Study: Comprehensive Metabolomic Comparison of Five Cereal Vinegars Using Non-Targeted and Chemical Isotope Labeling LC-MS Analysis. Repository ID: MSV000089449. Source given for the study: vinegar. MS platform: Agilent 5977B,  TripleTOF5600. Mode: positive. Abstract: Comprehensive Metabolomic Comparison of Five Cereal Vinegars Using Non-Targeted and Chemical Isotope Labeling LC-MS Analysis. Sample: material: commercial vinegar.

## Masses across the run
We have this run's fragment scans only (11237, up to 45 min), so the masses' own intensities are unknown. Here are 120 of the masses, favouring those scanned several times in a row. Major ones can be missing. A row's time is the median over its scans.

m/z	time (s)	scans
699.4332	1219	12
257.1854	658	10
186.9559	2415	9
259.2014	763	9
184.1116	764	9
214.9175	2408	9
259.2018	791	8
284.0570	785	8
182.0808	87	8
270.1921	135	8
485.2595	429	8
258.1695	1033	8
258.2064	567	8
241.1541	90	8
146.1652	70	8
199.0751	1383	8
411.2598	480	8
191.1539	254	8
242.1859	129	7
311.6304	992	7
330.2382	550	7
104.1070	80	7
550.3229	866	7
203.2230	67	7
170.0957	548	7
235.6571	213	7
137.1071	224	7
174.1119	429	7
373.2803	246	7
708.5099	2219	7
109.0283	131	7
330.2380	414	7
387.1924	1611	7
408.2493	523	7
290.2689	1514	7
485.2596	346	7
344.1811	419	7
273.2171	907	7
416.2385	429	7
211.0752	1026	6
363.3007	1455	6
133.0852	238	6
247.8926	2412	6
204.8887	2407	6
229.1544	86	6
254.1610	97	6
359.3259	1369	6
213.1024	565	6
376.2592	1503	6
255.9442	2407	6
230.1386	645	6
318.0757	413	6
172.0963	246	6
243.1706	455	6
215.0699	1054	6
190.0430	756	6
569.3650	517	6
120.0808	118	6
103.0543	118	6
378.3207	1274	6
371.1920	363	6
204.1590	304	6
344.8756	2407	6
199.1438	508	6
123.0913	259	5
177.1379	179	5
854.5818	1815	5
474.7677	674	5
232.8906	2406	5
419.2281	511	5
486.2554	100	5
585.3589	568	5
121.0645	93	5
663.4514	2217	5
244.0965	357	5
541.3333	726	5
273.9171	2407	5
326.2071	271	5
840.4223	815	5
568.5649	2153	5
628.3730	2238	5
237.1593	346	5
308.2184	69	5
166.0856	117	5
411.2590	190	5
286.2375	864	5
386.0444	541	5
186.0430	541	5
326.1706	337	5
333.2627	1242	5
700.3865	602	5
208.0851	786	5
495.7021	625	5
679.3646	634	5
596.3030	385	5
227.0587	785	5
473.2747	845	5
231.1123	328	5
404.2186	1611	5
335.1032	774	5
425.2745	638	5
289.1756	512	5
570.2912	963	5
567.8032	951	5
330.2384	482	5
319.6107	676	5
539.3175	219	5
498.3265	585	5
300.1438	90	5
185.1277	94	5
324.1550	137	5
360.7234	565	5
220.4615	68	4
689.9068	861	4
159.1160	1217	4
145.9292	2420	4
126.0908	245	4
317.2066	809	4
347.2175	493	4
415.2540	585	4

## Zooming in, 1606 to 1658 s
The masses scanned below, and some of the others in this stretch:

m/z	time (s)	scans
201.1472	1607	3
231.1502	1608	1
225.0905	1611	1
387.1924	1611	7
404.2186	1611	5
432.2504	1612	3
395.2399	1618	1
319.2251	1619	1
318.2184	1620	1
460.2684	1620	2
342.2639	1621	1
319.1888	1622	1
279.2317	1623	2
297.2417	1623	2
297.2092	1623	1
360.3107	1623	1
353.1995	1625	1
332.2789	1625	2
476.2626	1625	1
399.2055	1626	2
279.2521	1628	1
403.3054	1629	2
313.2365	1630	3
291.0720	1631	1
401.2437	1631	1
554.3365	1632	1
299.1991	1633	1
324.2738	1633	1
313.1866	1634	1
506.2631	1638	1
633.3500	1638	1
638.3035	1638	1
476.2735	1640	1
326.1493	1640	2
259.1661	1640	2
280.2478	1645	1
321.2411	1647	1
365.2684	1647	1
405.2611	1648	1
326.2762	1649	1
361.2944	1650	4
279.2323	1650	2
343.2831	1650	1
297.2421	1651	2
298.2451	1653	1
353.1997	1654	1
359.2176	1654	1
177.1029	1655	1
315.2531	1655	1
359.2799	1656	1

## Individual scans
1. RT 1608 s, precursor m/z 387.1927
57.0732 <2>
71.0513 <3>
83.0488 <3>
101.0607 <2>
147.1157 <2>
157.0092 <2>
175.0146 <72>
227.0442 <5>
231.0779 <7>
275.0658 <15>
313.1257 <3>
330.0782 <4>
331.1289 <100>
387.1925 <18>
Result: Peaks explained: 331.1289 C17H19N2O5+, 275.0658 C13H11N2O5+, 231.0779 C12H11N2O3+, 227.0442 C12H7N2O3+. Ion formula probably C21H27N2O5+.

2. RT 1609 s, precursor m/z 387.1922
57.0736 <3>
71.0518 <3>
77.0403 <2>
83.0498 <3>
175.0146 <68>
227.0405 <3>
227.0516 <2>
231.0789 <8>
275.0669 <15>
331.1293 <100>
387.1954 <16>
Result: Neutral losses: C4H8 to 331.1293. Assigned product ions: 331.1293 C17H19N2O5+, 275.0669 C13H11N2O5+. Ion formula probably C21H27N2O5+.

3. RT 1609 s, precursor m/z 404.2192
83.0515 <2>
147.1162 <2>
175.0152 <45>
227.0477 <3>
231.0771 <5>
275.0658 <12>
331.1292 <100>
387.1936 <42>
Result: Reads as metal adduct ion.

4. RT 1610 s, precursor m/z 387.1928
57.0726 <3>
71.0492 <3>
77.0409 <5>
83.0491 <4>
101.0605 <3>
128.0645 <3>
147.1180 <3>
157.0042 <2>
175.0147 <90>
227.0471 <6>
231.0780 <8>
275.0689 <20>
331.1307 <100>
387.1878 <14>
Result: Neutral losses: C4H8 to 331.1307. Fragment formulas: 331.1307 C17H19N2O5+, 231.0780 C12H11N2O3+. Ion formula probably C21H27N2O5+.

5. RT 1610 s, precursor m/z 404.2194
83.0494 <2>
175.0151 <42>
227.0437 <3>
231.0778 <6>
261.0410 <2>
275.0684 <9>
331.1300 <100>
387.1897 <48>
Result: Reads as metal adduct ion.

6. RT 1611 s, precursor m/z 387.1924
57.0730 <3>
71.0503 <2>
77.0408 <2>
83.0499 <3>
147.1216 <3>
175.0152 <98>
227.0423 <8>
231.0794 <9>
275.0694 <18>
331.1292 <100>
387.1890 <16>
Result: Ion formula probably C21H27N2O5+.

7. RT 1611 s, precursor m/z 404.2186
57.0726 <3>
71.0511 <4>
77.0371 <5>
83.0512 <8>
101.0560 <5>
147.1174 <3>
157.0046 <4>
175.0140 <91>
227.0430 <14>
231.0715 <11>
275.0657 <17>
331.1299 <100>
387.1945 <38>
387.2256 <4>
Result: Reads as metal adduct ion.

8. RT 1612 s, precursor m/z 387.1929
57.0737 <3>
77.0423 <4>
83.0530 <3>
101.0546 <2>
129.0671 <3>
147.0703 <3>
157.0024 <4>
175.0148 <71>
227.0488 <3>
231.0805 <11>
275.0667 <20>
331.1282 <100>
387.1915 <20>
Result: Assigned ions: 331.1282 C17H19N2O5+, 275.0667 C13H11N2O5+. Ion formula probably C21H27N2O5+.

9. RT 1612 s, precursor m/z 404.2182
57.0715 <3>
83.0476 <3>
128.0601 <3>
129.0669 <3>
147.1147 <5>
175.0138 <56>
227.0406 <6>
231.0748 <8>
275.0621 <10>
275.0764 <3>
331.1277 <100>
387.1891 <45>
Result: Reads as metal adduct ion.

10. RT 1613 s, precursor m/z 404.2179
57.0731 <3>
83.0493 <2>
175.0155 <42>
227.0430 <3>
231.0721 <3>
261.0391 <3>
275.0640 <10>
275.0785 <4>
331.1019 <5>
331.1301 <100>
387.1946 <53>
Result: Reads as metal adduct ion.

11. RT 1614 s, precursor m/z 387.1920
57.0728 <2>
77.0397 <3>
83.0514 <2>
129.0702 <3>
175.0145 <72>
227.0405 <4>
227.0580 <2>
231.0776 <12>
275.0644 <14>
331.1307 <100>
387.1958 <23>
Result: Neutral losses: C4H8 to 331.1307. Assigned product ions: 331.1307 C17H19N2O5+, 231.0776 C12H11N2O3+. Ion formula probably C21H27N2O5+.

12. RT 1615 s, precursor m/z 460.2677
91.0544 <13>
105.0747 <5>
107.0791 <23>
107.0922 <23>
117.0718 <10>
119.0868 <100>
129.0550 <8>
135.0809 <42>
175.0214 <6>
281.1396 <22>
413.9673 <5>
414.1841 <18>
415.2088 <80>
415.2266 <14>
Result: Small ions: 119.0868 C9H11+, 91.0544 C7H7+. No formula scored well. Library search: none.

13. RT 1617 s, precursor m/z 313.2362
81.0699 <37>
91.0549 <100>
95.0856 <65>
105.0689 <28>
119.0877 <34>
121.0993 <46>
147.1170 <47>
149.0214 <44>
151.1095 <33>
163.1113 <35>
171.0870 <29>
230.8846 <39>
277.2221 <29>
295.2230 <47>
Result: Fragment formulas: 163.1113 C11H15O+, 147.1170 C11H15+, 95.0856 C7H11+, 91.0549 C7H7+, 81.0699 C6H9+. Likely formula C18H32O4 ([M+H]+, ion C18H33O4+).

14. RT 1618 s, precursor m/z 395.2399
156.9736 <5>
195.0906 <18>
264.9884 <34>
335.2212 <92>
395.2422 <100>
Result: Neutral losses: C2H4O2 to 335.2212. Ion formula probably C20H36NaO6+.

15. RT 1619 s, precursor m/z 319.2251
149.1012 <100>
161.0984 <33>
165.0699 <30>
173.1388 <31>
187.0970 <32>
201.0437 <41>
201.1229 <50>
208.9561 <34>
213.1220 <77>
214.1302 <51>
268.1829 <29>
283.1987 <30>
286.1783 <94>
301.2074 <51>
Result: Ion formula probably C20H31O3+. The call may need more than this one scan. Much of the strong signal is not assigned to this ion.

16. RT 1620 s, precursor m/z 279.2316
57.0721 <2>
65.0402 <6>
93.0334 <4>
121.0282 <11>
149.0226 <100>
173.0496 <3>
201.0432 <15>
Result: Ion formula probably C18H31O2+. The call may need more than this one scan. Much of the strong signal is not assigned to this ion.

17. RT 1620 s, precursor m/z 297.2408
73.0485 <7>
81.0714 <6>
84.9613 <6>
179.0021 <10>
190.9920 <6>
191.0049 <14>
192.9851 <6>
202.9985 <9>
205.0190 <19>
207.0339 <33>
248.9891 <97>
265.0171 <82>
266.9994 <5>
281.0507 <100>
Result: Reads as siloxane background ion.

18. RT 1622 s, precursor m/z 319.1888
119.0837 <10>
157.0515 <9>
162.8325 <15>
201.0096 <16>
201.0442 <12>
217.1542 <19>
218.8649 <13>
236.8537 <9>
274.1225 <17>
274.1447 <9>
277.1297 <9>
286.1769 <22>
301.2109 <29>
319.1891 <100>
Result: No formula scored well. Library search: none.

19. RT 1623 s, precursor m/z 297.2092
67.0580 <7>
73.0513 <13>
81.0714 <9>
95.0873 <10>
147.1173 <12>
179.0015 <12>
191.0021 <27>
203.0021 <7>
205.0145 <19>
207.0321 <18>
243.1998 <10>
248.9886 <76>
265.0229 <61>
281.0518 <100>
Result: Small ions: 147.1173 C11H15+. No formula scored well. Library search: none.

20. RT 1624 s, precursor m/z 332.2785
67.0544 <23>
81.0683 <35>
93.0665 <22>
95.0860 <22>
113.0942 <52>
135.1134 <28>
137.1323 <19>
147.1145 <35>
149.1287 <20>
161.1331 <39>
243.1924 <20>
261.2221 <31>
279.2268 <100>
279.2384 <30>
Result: Assigned ions: 261.2221 C18H29O+, 161.1331 C12H17+, 95.0860 C7H11+, 67.0544 C5H7+. Ion formula probably C18H38NO4+. Much of the strong signal is not assigned to this ion.

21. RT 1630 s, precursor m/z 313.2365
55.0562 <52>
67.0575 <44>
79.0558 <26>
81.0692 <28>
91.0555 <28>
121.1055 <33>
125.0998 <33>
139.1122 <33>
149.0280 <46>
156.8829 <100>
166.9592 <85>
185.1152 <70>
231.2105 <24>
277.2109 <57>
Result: Fragments: 231.2105 C17H27+, 139.1122 C9H15O+, 91.0555 C7H7+, 81.0692 C6H9+. Composition C18H33O4+; not identified further. Much of the strong signal is not assigned to this ion.

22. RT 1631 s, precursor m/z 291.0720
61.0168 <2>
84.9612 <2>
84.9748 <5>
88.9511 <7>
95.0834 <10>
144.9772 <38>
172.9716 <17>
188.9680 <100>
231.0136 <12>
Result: Assigned ions: 231.0136 C9H11O3S2+, 188.9680 C6H5O3S2+, 144.9772 C5H5OS2+, 88.9511 C2HS2+. Likely formula C12H18O4S2 ([M+H]+, ion C12H19O4S2+).
Possible structures for C12H18O4S2 [M+H]+ (probability): Isoprothiolane, CC(C)OC(=O)C(C(=O)OC(C)C)=C1SCCS1 0.10; not listed 0.90

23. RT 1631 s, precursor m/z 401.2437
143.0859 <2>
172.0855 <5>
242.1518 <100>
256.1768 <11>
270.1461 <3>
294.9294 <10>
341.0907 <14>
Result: Formula candidates: C23H33N2O4+, score 0.09. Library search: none.

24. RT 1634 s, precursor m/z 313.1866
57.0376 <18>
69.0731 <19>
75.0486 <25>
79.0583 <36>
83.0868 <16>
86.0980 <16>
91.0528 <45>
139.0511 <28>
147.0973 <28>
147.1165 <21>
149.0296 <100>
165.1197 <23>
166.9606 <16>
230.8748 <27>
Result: Small ions: 147.1165 C11H15+, 83.0868 C6H11+. No formula scored well. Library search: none.

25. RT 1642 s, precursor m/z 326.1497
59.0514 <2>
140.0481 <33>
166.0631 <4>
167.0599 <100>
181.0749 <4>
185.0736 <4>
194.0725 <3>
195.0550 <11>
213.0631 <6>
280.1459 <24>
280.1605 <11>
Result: Fragments: 280.1459 C17H18N3O+, 167.0599 C11H7N2+. Likely formula C18H19N3O3 ([M+H]+, ion C18H20N3O3+).

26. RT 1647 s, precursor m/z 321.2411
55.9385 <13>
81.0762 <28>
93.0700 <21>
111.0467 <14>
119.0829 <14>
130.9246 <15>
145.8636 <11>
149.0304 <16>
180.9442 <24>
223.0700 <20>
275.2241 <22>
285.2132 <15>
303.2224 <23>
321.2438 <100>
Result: Small ions: 93.0700 C7H9+. No formula scored well. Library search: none.

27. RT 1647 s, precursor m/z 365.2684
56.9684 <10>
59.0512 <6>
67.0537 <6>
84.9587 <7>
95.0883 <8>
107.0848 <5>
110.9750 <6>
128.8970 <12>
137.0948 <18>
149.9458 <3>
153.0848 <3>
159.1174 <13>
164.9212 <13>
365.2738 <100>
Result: Small ions: 159.1174 C12H15+, 67.0537 C5H7+. No formula scored well. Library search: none.

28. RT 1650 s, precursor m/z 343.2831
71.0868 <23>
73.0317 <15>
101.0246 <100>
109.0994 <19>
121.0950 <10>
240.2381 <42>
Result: Ion formula probably C20H39O4+.
Possible structures for C20H38O4 [M+H]+ (probability): dioctyl butanedioate, CCCCCCCCOC(=O)CCC(=O)OCCCCCCCC 0.08; bis(6-methylheptyl) butanedioate, CC(C)CCCCCOC(=O)CCC(=O)OCCCCCC(C)C 0.04; bis(2-ethylhexyl) butanedioate, CCCCC(CC)COC(=O)CCC(=O)OCC(CC)CCCC 0.03; 4-hexadecoxy-4-oxobutanoic acid, CCCCCCCCCCCCCCCCOC(=O)CCC(=O)O 0.03; not listed 0.82

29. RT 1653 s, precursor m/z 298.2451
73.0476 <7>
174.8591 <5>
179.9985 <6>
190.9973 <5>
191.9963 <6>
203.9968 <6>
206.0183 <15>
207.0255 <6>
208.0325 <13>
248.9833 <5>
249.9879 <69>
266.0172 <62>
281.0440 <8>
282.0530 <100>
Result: Ion formula probably C18H33O3+. The selected precursor is its M+1 isotope peak.

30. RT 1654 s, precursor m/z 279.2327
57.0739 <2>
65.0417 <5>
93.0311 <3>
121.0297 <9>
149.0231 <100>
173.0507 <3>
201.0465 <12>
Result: Composition C18H31O2+; not identified further. Possibly formed in the source. Much of the strong signal is not assigned to this ion.

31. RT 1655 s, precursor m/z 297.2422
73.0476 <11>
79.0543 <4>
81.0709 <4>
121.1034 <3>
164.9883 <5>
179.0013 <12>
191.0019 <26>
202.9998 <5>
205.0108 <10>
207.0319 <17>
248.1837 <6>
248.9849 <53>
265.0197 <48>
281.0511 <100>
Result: Reads as siloxane background ion.

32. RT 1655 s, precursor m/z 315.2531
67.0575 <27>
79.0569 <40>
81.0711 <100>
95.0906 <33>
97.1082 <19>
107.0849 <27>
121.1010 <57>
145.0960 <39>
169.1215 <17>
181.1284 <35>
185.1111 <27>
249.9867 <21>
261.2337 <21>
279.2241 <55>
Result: Assigned product ions: 169.1215 C10H17O2+, 121.1010 C9H13+, 107.0849 C8H11+, 81.0711 C6H9+. Likely formula C18H34O4 ([M+H]+, ion C18H35O4+).

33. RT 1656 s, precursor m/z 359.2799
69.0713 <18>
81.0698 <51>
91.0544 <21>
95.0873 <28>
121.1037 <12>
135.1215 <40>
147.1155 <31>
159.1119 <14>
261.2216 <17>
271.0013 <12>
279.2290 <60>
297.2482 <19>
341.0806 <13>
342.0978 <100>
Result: Ion formula probably C20H39O5+. A better scan would help confirm this.

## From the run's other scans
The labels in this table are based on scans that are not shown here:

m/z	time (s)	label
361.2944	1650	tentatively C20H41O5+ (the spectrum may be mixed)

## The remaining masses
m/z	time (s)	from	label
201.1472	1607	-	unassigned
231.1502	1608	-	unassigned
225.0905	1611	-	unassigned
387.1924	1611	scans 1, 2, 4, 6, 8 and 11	tentatively C21H27N2O5+
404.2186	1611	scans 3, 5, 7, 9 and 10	probably a metal adduct ion
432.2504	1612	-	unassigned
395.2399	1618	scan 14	tentatively C20H36NaO6+
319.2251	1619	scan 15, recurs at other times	tentatively C20H31O3+ (the spectrum may be mixed) (perhaps background, or a peak's tail)
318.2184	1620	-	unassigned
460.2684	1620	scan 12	unassigned
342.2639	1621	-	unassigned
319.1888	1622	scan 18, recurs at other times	unassigned (perhaps background, or a peak's tail)
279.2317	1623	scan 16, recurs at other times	tentatively C18H31O2+ (the spectrum may be mixed) (perhaps background, or a peak's tail)
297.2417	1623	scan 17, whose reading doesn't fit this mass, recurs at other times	unassigned (perhaps background, or a peak's tail)
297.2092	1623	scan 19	unassigned
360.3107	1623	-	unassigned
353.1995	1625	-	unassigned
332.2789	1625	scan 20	tentatively C18H38NO4+ (the spectrum may be mixed)
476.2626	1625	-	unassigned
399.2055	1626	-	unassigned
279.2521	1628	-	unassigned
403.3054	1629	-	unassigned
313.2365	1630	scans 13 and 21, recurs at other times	probably C18H32O4 [M+H]+ (perhaps background, or a peak's tail)
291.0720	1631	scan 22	probably C12H18O4S2 [M+H]+
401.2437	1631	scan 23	unassigned
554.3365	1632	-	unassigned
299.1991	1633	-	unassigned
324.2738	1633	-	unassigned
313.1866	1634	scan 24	unassigned
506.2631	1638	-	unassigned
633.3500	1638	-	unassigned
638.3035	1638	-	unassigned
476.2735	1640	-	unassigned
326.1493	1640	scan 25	probably C18H19N3O3 [M+H]+
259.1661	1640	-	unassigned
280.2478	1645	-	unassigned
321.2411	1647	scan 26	unassigned
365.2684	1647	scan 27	unassigned
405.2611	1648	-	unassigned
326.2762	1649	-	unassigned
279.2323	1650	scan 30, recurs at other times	probably C18H31O2+ (the spectrum may be mixed) (perhaps background, or a peak's tail)
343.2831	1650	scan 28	tentatively C20H39O4+
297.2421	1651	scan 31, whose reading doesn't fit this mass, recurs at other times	unassigned (perhaps background, or a peak's tail)
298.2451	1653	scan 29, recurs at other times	perhaps an isotope peak of C18H33O3+ (perhaps background, or a peak's tail)
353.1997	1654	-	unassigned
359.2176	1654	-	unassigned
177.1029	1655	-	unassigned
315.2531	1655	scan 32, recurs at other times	probably C18H34O4 [M+H]+ (perhaps background, or a peak's tail)
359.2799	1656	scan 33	tentatively C20H39O5+